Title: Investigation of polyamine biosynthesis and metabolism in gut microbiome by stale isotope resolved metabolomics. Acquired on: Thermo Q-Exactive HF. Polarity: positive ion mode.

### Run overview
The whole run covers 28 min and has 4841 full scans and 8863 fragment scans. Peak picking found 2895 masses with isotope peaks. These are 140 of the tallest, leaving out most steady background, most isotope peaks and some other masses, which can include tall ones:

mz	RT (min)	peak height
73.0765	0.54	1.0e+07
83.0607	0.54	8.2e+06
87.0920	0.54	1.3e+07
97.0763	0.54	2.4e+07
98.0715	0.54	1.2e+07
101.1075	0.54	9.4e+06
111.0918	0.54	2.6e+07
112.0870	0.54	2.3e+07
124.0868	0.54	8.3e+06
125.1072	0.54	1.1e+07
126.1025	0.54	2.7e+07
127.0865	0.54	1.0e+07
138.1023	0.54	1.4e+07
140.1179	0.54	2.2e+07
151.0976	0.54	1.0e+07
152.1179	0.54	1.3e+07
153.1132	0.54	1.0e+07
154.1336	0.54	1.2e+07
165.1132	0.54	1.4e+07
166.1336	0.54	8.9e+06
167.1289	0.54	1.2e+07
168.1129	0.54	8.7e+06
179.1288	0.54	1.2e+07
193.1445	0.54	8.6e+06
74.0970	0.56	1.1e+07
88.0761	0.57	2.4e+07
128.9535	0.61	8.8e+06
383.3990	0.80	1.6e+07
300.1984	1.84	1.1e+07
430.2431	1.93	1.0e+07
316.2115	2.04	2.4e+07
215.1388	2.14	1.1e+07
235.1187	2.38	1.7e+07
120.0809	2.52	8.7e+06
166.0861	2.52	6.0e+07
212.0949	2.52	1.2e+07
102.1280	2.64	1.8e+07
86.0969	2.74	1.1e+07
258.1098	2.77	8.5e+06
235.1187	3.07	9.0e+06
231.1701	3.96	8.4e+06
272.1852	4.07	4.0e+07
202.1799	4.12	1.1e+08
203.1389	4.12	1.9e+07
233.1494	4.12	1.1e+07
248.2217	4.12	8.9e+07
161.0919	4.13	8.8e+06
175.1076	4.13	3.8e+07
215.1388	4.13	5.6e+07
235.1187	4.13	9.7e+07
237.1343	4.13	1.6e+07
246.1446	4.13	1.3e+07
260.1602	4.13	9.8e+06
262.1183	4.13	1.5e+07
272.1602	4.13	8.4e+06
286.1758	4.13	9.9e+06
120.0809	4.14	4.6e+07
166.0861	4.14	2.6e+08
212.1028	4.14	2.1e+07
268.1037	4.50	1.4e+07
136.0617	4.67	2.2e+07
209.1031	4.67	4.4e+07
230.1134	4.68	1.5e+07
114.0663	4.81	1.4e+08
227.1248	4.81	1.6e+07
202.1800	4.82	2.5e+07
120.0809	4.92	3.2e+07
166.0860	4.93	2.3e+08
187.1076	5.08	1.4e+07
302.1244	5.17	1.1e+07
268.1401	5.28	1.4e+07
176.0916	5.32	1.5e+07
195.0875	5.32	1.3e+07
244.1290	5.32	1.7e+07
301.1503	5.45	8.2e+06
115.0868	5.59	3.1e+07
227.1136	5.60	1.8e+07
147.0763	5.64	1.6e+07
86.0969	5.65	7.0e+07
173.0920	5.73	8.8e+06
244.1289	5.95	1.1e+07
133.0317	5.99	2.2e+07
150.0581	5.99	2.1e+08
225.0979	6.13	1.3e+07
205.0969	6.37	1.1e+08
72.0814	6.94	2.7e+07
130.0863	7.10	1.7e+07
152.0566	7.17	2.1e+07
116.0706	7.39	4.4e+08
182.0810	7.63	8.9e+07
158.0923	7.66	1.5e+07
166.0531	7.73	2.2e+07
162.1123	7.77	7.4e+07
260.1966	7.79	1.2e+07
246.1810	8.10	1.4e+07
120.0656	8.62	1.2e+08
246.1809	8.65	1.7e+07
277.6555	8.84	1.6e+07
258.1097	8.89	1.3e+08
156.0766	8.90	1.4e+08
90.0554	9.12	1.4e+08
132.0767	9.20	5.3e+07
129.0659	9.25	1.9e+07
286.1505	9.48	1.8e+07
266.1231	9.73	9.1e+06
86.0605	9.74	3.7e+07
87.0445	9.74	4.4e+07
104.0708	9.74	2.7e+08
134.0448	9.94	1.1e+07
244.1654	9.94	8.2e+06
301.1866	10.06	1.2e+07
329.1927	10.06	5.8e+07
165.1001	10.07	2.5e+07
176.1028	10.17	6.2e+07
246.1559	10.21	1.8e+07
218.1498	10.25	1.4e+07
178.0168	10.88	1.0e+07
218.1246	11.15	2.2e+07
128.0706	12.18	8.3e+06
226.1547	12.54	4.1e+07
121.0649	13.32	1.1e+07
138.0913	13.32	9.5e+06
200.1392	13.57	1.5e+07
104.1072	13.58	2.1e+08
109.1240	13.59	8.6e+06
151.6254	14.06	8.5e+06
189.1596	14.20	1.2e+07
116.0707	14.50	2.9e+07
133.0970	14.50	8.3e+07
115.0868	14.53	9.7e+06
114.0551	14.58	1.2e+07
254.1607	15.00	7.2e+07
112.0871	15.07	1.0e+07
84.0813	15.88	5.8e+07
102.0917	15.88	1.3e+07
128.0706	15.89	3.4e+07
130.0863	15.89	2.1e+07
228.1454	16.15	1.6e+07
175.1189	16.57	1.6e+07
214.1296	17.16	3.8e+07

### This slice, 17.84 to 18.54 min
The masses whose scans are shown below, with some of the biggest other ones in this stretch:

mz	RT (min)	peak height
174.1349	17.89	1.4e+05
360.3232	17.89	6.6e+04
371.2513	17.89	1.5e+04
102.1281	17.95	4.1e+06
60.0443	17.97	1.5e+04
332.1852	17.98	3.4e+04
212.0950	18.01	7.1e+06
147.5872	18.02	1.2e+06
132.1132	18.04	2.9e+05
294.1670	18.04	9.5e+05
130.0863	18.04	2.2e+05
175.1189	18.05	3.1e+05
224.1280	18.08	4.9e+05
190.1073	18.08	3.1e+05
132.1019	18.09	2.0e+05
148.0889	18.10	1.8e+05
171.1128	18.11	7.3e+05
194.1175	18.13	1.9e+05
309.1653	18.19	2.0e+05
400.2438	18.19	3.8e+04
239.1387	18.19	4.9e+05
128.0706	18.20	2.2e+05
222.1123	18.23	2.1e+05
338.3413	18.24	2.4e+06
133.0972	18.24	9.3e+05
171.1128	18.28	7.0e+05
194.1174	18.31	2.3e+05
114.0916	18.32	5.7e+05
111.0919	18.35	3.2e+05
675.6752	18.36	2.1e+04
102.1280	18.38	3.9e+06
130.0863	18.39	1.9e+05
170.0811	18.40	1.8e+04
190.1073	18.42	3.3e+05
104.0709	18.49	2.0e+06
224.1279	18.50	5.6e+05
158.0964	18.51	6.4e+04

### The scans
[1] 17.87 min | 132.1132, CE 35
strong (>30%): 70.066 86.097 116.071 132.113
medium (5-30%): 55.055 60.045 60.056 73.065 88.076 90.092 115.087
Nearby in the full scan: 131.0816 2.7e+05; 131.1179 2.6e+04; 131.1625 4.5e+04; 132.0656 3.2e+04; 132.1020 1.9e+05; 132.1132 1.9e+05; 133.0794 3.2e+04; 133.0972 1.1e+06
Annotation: Ion C5H14N3O+, likely [M+H]+ of C5H13N3O; structure open. Estimated probability 0.73. The spectrum may be mixed.
Assigned peaks:
132.113 C5H14N3O+ (precursor)
115.087 C5H11N2O+ (loss of NH3)
90.092 C4H12NO+ (loss of CH2N2)
88.076 C4H10NO+ (loss of CH4N2)
73.065 C4H9O+ (loss of CH5N3)
70.066 C4H8N+ (loss of CH6N2O)
60.045 C2H6NO+ (loss of C3H8N2)
55.055 C4H7+ (loss of CH7N3O)
Candidates for C5H13N3O [M+H]+, with the chance of each:
4-Guanidino-1-butanol, N=C(N)NCCCCO 15%
other 85%

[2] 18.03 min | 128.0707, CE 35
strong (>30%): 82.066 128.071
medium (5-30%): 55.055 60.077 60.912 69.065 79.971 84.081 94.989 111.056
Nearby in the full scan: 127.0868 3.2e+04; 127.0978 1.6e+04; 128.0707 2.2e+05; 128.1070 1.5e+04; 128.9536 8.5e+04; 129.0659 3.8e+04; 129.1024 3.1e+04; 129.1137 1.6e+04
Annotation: The ion is C6H10NO2+. Estimated probability 1.00.
Assigned peaks:
128.071 C6H10NO2+ (precursor)
84.081 C5H10N+ (loss of CO2)
82.066 C5H8N+ (loss of CH2O2)
55.055 C4H7+ (loss of C2H3NO2)
Candidates for C6H9NO2 [M+H]+, with the chance of each:
2,3,4,5-tetrahydropyridine-2-carboxylic acid, O=C(O)C1CCCC=N1 7%
Isoguvacine, O=C(O)C1=CCNCC1 3%
other 90%

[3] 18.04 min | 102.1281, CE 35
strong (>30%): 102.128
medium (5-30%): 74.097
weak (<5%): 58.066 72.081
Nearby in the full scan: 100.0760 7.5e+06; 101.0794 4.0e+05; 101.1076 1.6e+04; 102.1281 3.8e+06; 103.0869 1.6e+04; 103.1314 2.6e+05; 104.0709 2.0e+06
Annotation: Ion C6H16N+, likely [M+H]+ of C6H15N; structure open. Estimated probability 0.92.
Assigned peaks:
102.128 C6H16N+ (precursor)
74.097 C4H12N+ (loss of C2H4)
72.081 C4H10N+ (loss of C2H6)
58.066 C3H8N+ (loss of C3H8)
Candidates for C6H15N [M+H]+, with the chance of each:
Triethylamine, CCN(CC)CC 45%
other 55%

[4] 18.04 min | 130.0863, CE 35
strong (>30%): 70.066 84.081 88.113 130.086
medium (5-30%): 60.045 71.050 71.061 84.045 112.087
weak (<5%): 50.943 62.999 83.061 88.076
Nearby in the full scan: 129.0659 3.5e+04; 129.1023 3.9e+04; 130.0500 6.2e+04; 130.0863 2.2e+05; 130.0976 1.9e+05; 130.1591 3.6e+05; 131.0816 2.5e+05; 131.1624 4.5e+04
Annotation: Ion C6H12NO2+, likely [M+H]+ of C6H11NO2; structure open. Estimated probability 0.92. Likely class: Carboxylic acids and derivatives.
Assigned peaks:
130.086 C6H12NO2+ (precursor)
88.076 C4H10NO+ (loss of C2H2O)
84.081 C5H10N+ (loss of CH2O2)
84.045 C4H6NO+ (loss of C2H6O)
71.050 C4H7O+ (loss of C2H5NO)
70.066 C4H8N+ (loss of C2H4O2)
60.045 C2H6NO+ (loss of C4H6O)
Candidates for C6H11NO2 [M+H]+, with the chance of each:
Pipecolic acid, O=C(O)C1CCCCN1 29%
other 71%

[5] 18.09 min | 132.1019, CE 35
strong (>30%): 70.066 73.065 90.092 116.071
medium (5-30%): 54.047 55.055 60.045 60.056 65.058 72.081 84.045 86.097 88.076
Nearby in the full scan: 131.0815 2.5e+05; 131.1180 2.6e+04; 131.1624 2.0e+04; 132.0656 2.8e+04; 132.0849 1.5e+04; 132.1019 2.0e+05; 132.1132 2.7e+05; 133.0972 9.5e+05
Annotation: The ion is C6H14NO2+. Estimated probability 1.00. Likely class: Carboxylic acids and derivatives. Possibly formed in the source.
Assigned peaks:
116.071 C5H10NO2+ (loss of CH4)
90.092 C4H12NO+ (loss of C2H2O)
88.076 C4H10NO+ (loss of C2H4O)
86.097 C5H12N+ (loss of CH2O2)
84.045 C4H6NO+
73.065 C4H9O+ (loss of C2H5NO)
72.081 C4H10N+ (loss of C2H4O2)
70.066 C4H8N+ (loss of C2H6O2)
60.045 C2H6NO+ (loss of C4H8O)
55.055 C4H7+ (loss of C2H7NO2)

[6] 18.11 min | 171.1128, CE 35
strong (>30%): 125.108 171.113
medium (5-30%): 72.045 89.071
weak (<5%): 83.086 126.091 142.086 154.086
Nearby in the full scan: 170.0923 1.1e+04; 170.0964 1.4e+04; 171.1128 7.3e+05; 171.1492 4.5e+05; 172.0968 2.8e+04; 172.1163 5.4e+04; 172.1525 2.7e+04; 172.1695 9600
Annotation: The ion is C8H15N2O2+. Estimated probability 0.99.
Assigned peaks:
171.113 C8H15N2O2+ (precursor)
154.086 C8H12NO2+ (loss of NH3)
142.086 C7H12NO2+ (loss of CH3N)
126.091 C7H12NO+ (loss of CH3NO)
125.108 C7H13N2+ (loss of CH2O2)
89.071 C3H9N2O+ (loss of C5H6O)
83.086 C6H11+ (loss of C2H4N2O2)
72.045 C3H6NO+ (loss of C5H9NO)

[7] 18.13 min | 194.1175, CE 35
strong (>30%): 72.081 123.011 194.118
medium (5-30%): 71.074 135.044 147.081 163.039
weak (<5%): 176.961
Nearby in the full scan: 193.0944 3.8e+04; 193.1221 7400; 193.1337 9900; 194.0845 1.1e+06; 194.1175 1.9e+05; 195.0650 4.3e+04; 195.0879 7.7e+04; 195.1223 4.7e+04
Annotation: The ion is C11H16NO2+. Estimated probability 1.00.
Assigned peaks:
194.118 C11H16NO2+ (precursor)
147.081 C10H11O+ (loss of CH5NO)
135.044 C8H7O2+ (loss of C3H9N)
72.081 C4H10N+ (loss of C7H6O2)

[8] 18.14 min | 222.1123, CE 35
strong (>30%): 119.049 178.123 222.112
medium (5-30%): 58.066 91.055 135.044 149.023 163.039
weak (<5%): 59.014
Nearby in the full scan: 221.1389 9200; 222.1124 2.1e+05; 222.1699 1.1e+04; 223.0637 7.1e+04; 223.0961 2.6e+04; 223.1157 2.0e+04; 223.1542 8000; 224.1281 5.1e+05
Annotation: The ion is C12H16NO3+. Estimated probability 1.00.
Assigned peaks:
222.112 C12H16NO3+ (precursor)
178.123 C11H16NO+ (loss of CO2)
163.039 C9H7O3+ (loss of C3H9N)
149.023 C8H5O3+ (loss of C4H11N)
135.044 C8H7O2+ (loss of C4H9NO)
119.049 C8H7O+ (loss of C4H9NO2)
91.055 C7H7+ (loss of C5H9NO3)
59.014 C2H3O2+ (loss of C10H13NO)
58.066 C3H8N+ (loss of C9H8O3)
Candidates for C12H16NO3 [M]+, with the chance of each:
C[N+](C)(C)CC(=O)c1ccc(C(=O)O)cc1 (in silico) 9%
C[N+](C)(C)C(C(=O)O)C(=O)c1ccccc1 (in silico) 7%
other 84%

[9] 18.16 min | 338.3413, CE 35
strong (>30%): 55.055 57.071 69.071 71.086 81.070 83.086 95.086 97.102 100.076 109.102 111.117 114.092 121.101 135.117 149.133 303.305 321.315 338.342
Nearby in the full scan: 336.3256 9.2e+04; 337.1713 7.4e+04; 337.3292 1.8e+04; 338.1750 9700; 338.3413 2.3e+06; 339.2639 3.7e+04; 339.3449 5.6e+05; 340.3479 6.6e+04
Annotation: The ion is C22H44NO+. Estimated probability 1.00. Likely class: Fatty Acyls.
Assigned peaks:
338.342 C22H44NO+ (precursor)
321.315 C22H41O+ (loss of NH3)
303.305 C22H39+ (loss of H2O + NH3)
149.133 C11H17+
135.117 C10H15+
121.101 C9H13+
114.092 C6H12NO+
111.117 C8H15+
109.102 C8H13+
100.076 C5H10NO+
97.102 C7H13+
95.086 C7H11+
83.086 C6H11+
81.070 C6H9+
71.086 C5H11+
69.071 C5H9+
57.071 C4H9+
55.055 C4H7+

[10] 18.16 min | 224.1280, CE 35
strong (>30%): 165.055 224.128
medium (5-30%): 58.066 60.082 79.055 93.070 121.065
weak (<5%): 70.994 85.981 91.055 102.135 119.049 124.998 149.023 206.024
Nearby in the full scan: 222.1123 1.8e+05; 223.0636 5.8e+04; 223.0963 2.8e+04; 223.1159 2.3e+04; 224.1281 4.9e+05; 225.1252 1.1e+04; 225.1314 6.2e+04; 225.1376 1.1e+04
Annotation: The ion is C12H18NO3+. Estimated probability 1.00.
Assigned peaks:
224.128 C12H18NO3+ (precursor)
165.055 C9H9O3+ (loss of C3H9N)
121.065 C8H9O+ (loss of C4H9NO2)
119.049 C8H7O+ (loss of C4H11NO2)
93.070 C7H9+ (loss of C5H9NO3)
91.055 C7H7+ (loss of C5H11NO3)
79.055 C6H7+ (loss of C6H11NO3)
60.082 C3H10N+ (loss of C9H8O3)
58.066 C3H8N+ (loss of C9H10O3)
Candidates for C12H18NO3 [M]+, with the chance of each:
tyrosine betaine, C[N+](C)(C)C(Cc1ccc(O)cc1)C(=O)O 10%
C[N+](C)(C)CC(OC(=O)O)c1ccccc1 (in silico) 5%
other 85%

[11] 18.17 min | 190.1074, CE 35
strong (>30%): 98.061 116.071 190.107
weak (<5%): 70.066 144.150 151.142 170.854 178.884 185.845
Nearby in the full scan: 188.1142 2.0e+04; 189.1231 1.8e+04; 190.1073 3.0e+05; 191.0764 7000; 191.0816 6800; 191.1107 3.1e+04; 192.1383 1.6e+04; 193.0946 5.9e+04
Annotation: The ion is C8H16NO4+. Estimated probability 1.00. Likely class: Carboxylic acids and derivatives.
Assigned peaks:
190.107 C8H16NO4+ (precursor)
116.071 C5H10NO2+ (loss of C3H6O2)
98.061 C5H8NO+ (loss of C3H8O3)
70.066 C4H8N+ (loss of C4H8O4)

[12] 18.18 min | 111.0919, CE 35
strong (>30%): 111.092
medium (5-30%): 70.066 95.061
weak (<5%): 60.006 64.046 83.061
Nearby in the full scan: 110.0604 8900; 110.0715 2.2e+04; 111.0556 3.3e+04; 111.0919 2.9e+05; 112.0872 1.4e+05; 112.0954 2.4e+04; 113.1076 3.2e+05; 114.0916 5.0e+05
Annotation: The ion is C6H11N2+. Estimated probability 0.99.
Assigned peaks:
111.092 C6H11N2+ (precursor)
95.061 C5H7N2+ (loss of CH4)
83.061 C4H7N2+ (loss of C2H4)
70.066 C4H8N+ (loss of C2H3N)

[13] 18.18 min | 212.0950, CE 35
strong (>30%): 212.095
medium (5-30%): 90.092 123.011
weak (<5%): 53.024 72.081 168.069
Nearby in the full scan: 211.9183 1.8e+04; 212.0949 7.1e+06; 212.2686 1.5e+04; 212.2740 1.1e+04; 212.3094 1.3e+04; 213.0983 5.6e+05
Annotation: The ion is C7H18NO4S+. Estimated probability 1.00. Likely class: Organic sulfonic acids and derivatives.
Assigned peaks:
212.095 C7H18NO4S+ (precursor)
168.069 C5H14NO3S+ (loss of C2H4O)
123.011 C3H7O3S+ (loss of C4H11NO)
90.092 C4H12NO+ (loss of C3H6O3S)
72.081 C4H10N+ (loss of C3H8O4S)

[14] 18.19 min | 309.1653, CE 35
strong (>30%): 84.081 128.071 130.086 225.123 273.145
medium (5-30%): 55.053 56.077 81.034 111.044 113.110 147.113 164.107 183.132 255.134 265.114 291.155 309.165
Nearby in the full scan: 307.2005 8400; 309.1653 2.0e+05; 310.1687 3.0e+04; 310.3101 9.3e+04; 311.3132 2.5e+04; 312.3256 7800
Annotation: Formula C12H24N2O7, ion [M+H]+. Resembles fructosyl-lysine (C(CCNCC(=O)C(O)C(O)C(O)CO)CC(N)C(=O)O) but not peak for peak; possibly an isomer. Class: Carboxylic acids and derivatives.
Assigned peaks:
309.165 C12H25N2O7+ (precursor)
291.155 C12H23N2O6+ (loss of H2O)
273.145 C12H21N2O5+ (loss of 2 H2O)
255.134 C12H19N2O4+ (loss of 3 H2O)
225.123 C11H17N2O3+
164.107 C10H14NO+
147.113 C6H15N2O2+ (loss of C6H10O5)
130.086 C6H12NO2+ (loss of C6H13NO5)
128.071 C6H10NO2+ (loss of C6H15NO5)
111.044 C6H7O2+
84.081 C5H10N+
81.034 C5H5O+

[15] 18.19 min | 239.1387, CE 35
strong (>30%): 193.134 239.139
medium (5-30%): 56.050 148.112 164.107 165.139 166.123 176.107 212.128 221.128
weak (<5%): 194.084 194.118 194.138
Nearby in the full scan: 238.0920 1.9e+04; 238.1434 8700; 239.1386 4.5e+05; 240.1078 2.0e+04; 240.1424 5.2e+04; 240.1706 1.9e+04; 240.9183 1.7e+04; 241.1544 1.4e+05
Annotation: The ion is C12H19N2O3+. Estimated probability 0.98.
Assigned peaks:
239.139 C12H19N2O3+ (precursor)
221.128 C12H17N2O2+ (loss of H2O)
212.128 C11H18NO3+ (loss of HCN)
194.118 C11H16NO2+ (loss of CH3NO)
193.134 C11H17N2O+ (loss of CH2O2)
176.107 C11H14NO+ (loss of CH5NO2)
166.123 C10H16NO+ (loss of C2H3NO2)
165.139 C10H17N2+ (loss of C2H2O3)
164.107 C10H14NO+ (loss of C2H5NO2)
148.112 C10H14N+ (loss of C2H5NO3)
56.050 C3H6N+ (loss of C9H13NO3)

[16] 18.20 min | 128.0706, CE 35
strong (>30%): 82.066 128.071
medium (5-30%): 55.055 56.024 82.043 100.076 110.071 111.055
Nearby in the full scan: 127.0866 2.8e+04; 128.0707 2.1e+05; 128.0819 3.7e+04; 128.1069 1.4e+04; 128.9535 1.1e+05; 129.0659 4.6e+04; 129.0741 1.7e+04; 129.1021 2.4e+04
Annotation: The ion is C6H10NO2+. Estimated probability 1.00.
Assigned peaks:
128.071 C6H10NO2+ (precursor)
100.076 C5H10NO+ (loss of CO)
82.066 C5H8N+ (loss of CH2O2)
55.055 C4H7+ (loss of C2H3NO2)
Candidates, with the chance of each:
O=C(O)C1=NCCCC1 as [M+H]+ 17%
Isoguvacine, O=C(O)C1=CCNCC1 as [M+H]+ 7%
O=C(O)C1CCC(O)CN1 as [M+H-H2O]+ 4%
4-Methylene-proline, C=C1CNC(C(=O)O)C1 as [M+H]+ 4%
other 68%

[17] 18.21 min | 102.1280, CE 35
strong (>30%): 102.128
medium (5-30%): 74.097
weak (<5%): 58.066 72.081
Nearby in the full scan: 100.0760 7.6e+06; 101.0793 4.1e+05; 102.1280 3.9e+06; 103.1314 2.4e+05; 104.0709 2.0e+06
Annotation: Ion C6H16N+, likely [M+H]+ of C6H15N; structure open. Estimated probability 0.92. Likely class: Organonitrogen compounds.
Assigned peaks:
102.128 C6H16N+ (precursor)
74.097 C4H12N+ (loss of C2H4)
72.081 C4H10N+ (loss of C2H6)
58.066 C3H8N+ (loss of C3H8)
Candidates for C6H15N [M+H]+, with the chance of each:
Triethylamine, CCN(CC)CC 45%
other 55%

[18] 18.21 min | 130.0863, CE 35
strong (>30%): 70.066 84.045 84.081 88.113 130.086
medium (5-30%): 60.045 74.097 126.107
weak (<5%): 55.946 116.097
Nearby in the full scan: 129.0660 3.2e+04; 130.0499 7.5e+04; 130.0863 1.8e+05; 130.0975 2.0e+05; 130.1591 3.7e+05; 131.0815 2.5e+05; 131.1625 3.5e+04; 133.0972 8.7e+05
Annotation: Ion C6H12NO2+, likely [M+H]+ of C6H11NO2; structure open. Estimated probability 0.92. Likely class: Carboxylic acids and derivatives.
Assigned peaks:
130.086 C6H12NO2+ (precursor)
84.081 C5H10N+ (loss of CH2O2)
84.045 C4H6NO+ (loss of C2H6O)
74.097 C4H12N+ (loss of C2O2)
70.066 C4H8N+ (loss of C2H4O2)
60.045 C2H6NO+ (loss of C4H6O)
Candidates for C6H11NO2 [M+H]+, with the chance of each:
Pipecolic acid, O=C(O)C1CCCCN1 29%
other 71%

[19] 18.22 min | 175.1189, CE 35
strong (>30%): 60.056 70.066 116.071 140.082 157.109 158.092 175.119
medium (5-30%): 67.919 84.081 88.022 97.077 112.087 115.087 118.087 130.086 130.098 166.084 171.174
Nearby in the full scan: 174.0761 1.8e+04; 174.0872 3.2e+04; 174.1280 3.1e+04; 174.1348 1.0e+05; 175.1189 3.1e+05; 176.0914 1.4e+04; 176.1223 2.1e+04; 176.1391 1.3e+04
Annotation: Level 3: C6H14N4O2 | [M+H]+ | Arginine or isomer | N=C(N)NCCCC(N)C(=O)O. Belongs to Organic acids and derivatives > Carboxylic acids and derivatives.
Assigned peaks:
175.119 C6H15N4O2+ (precursor)
158.092 C6H12N3O2+ (loss of NH3)
157.109 C6H13N4O+ (loss of H2O)
130.098 C5H12N3O+ (loss of CH3NO)
116.071 C5H10NO2+ (loss of CH5N3)
115.087 C5H11N2O+ (loss of CH4N2O)
112.087 C5H10N3+ (loss of CH5NO2)
97.077 C5H9N2+ (loss of CH6N2O2)
70.066 C4H8N+ (loss of C2H7N3O2)

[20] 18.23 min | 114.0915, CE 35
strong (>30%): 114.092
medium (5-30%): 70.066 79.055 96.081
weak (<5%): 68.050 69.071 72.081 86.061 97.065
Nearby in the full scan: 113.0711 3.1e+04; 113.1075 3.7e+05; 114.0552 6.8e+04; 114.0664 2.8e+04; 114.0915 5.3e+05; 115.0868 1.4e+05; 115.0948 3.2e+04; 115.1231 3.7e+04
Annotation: The ion is C6H12NO+. Estimated probability 0.99.
Assigned peaks:
114.092 C6H12NO+ (precursor)
97.065 C6H9O+ (loss of NH3)
96.081 C6H10N+ (loss of H2O)
86.061 C4H8NO+ (loss of C2H4)
79.055 C6H7+ (loss of H2O + NH3)
72.081 C4H10N+ (loss of C2H2O)
70.066 C4H8N+ (loss of C2H4O)
69.071 C5H9+ (loss of CH3NO)
68.050 C4H6N+ (loss of C2H6O)

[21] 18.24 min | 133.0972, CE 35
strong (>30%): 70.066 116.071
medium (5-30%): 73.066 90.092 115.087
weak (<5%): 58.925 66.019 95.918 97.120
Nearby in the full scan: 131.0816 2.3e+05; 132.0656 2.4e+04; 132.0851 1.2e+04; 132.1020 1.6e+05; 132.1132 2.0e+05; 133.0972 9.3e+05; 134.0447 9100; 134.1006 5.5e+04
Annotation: Ion C5H13N2O2+, likely [M+H]+ of C5H12N2O2; structure open. Estimated probability 0.97. Likely class: Carboxylic acids and derivatives.
Assigned peaks:
116.071 C5H10NO2+ (loss of NH3)
115.087 C5H11N2O+ (loss of H2O)
90.092 C4H12NO+ (loss of HNCO)
73.066 C4H9O+ (loss of CH4N2O)
70.066 C4H8N+ (loss of CH5NO2)
Candidates, with the chance of each:
Ornithine, NCCCC(N)C(=O)O as [M+H]+ 43%
Proline, O=C(O)C1CCCN1 as [M+NH4]+ 4%
other 53%

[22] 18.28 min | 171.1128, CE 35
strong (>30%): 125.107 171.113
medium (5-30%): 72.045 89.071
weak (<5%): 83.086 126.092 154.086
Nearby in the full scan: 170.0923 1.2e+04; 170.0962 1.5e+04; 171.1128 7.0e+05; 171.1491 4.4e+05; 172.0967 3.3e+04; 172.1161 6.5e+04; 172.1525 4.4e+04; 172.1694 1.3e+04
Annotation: Ion C8H15N2O2+, likely [M+H]+ of C8H14N2O2; structure open. Estimated probability 0.85. Likely class: Carboxylic acids and derivatives.
Assigned peaks:
171.113 C8H15N2O2+ (precursor)
154.086 C8H12NO2+ (loss of NH3)
126.092 C7H12NO+ (loss of CH3NO)
125.107 C7H13N2+ (loss of CH2O2)
89.071 C3H9N2O+ (loss of C5H6O)
83.086 C6H11+ (loss of C2H4N2O2)
72.045 C3H6NO+ (loss of C5H9NO)

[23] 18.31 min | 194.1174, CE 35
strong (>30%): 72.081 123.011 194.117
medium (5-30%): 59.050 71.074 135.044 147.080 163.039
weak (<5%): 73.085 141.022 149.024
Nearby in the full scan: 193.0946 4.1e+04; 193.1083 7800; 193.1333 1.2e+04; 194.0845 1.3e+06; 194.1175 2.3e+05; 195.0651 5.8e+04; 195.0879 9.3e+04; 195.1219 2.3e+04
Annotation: The ion is C11H16NO2+. Estimated probability 1.00.
Assigned peaks:
194.117 C11H16NO2+ (precursor)
147.080 C10H11O+ (loss of CH5NO)
135.044 C8H7O2+ (loss of C3H9N)
72.081 C4H10N+ (loss of C7H6O2)
59.050 C3H7O+ (loss of C8H9NO)

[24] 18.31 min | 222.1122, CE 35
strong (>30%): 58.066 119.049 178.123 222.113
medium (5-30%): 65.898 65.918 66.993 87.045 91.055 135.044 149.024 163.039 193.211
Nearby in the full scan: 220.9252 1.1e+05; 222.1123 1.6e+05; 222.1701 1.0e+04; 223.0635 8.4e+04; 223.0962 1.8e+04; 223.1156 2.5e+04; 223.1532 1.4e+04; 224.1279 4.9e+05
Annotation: The ion is C12H16NO3+. Estimated probability 1.00.
Assigned peaks:
222.113 C12H16NO3+ (precursor)
178.123 C11H16NO+ (loss of CO2)
163.039 C9H7O3+ (loss of C3H9N)
149.024 C8H5O3+ (loss of C4H11N)
135.044 C8H7O2+ (loss of C4H9NO)
119.049 C8H7O+ (loss of C4H9NO2)
91.055 C7H7+ (loss of C5H9NO3)
87.045 C4H7O2+ (loss of C8H9NO)
58.066 C3H8N+ (loss of C9H8O3)
Candidates for C12H16NO3 [M]+, with the chance of each:
C[N+](C)(C)CC(=O)c1ccc(C(=O)O)cc1 (in silico) 9%
C[N+](C)(C)C(C(=O)O)C(=O)c1ccccc1 (in silico) 7%
other 84%

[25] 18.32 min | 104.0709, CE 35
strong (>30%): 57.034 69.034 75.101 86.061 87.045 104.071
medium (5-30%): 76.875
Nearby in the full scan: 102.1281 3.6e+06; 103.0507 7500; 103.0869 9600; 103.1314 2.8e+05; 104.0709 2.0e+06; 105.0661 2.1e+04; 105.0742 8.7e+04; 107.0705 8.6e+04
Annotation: Ion C4H10NO2+, likely [M+H]+ of C4H9NO2; structure open. Estimated probability 0.91.
Assigned peaks:
104.071 C4H10NO2+ (precursor)
87.045 C4H7O2+ (loss of NH3)
86.061 C4H8NO+ (loss of H2O)
69.034 C4H5O+ (loss of H2O + NH3)
57.034 C3H5O+ (loss of CH5NO)
Candidates for C4H9NO2 [M+H]+, with the chance of each:
gamma-Aminobutyric acid, NCCCC(=O)O 36%
other 64%

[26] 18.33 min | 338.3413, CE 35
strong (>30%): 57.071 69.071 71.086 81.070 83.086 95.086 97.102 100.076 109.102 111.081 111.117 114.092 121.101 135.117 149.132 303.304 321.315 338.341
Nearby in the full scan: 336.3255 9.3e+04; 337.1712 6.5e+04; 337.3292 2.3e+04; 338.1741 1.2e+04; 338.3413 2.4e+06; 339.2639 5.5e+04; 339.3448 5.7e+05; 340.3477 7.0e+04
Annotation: The ion is C22H44NO+. Estimated probability 1.00.
Assigned peaks:
338.341 C22H44NO+ (precursor)
303.304 C22H39+ (loss of H2O + NH3)
149.132 C11H17+
135.117 C10H15+
121.101 C9H13+
114.092 C6H12NO+
111.117 C8H15+
111.081 C7H11O+
109.102 C8H13+
100.076 C5H10NO+
97.102 C7H13+
95.086 C7H11+
83.086 C6H11+
81.070 C6H9+
71.086 C5H11+
69.071 C5H9+
57.071 C4H9+

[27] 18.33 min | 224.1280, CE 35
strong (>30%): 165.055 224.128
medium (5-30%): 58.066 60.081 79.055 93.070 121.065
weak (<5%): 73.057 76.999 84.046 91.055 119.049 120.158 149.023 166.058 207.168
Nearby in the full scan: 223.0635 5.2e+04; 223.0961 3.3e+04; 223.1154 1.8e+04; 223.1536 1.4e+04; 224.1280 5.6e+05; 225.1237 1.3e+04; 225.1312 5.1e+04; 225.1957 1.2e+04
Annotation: The ion is C12H18NO3+. Estimated probability 1.00.
Assigned peaks:
224.128 C12H18NO3+ (precursor)
165.055 C9H9O3+ (loss of C3H9N)
121.065 C8H9O+ (loss of C4H9NO2)
119.049 C8H7O+ (loss of C4H11NO2)
93.070 C7H9+ (loss of C5H9NO3)
91.055 C7H7+ (loss of C5H11NO3)
79.055 C6H7+ (loss of C6H11NO3)
60.081 C3H10N+ (loss of C9H8O3)
58.066 C3H8N+ (loss of C9H10O3)
Candidates for C12H18NO3 [M]+, with the chance of each:
tyrosine betaine, C[N+](C)(C)C(Cc1ccc(O)cc1)C(=O)O 10%
C[N+](C)(C)CC(OC(=O)O)c1ccccc1 (in silico) 5%
other 85%

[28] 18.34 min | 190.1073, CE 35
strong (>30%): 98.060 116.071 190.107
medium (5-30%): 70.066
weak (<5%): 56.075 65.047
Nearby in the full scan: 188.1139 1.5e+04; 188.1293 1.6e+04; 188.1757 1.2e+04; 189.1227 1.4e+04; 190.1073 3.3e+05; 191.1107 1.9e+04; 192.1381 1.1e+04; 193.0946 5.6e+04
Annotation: The ion is C8H16NO4+. Estimated probability 1.00. Likely class: Carboxylic acids and derivatives.
Assigned peaks:
190.107 C8H16NO4+ (precursor)
116.071 C5H10NO2+ (loss of C3H6O2)
98.060 C5H8NO+ (loss of C3H8O3)
70.066 C4H8N+ (loss of C4H8O4)

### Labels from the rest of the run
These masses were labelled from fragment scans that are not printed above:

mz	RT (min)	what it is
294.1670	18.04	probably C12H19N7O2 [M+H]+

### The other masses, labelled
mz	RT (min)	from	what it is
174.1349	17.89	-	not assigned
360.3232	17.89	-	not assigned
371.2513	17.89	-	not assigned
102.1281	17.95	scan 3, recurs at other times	probably C6H15N [M+H]+ (perhaps background, or a peak's tail)
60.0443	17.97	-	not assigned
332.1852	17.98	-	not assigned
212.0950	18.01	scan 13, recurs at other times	C7H18NO4S+ (perhaps background, or a peak's tail)
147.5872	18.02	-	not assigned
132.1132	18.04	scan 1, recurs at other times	probably C5H13N3O [M+H]+ (the spectrum may be mixed) (perhaps background, or a peak's tail)
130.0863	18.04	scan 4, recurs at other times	probably C6H11NO2 [M+H]+ (perhaps background, or a peak's tail)
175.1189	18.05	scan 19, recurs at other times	tentatively Arginine or an isomer, C6H14N4O2 [M+H]+ (perhaps background, or a peak's tail)
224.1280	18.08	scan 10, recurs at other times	C12H18NO3+ (perhaps background, or a peak's tail)
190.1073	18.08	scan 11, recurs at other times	C8H16NO4+ (perhaps background, or a peak's tail)
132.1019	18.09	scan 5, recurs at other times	C6H14NO2+ (perhaps background, or a peak's tail)
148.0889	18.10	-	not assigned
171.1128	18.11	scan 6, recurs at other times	C8H15N2O2+ (perhaps background, or a peak's tail)
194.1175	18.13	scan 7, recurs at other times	C11H16NO2+ (perhaps background, or a peak's tail)
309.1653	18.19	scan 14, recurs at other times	tentatively fructosyl-lysine or an isomer, C12H24N2O7 [M+H]+ (perhaps background, or a peak's tail)
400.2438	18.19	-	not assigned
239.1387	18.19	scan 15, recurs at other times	C12H19N2O3+ (perhaps background, or a peak's tail)
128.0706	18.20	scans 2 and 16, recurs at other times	C6H10NO2+ (perhaps background, or a peak's tail)
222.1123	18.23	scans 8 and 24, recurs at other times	C12H16NO3+ (perhaps background, or a peak's tail)
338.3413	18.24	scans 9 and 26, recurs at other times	C22H44NO+ (perhaps background, or a peak's tail)
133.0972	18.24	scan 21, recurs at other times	probably C5H12N2O2 [M+H]+ (perhaps background, or a peak's tail)
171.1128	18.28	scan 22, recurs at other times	probably C8H14N2O2 [M+H]+ (perhaps background, or a peak's tail)
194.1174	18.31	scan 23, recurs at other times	C11H16NO2+ (perhaps background, or a peak's tail)
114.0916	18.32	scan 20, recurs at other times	C6H12NO+ (perhaps background, or a peak's tail)
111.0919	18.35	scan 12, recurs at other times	C6H11N2+ (perhaps background, or a peak's tail)
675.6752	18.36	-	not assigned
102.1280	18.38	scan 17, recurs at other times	probably C6H15N [M+H]+ (perhaps background, or a peak's tail)
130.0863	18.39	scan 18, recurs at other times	probably C6H11NO2 [M+H]+ (perhaps background, or a peak's tail)
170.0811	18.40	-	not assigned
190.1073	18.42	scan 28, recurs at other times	C8H16NO4+ (perhaps background, or a peak's tail)
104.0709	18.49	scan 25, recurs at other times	probably C4H9NO2 [M+H]+ (perhaps background, or a peak's tail)
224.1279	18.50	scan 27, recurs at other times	C12H18NO3+ (perhaps background, or a peak's tail)
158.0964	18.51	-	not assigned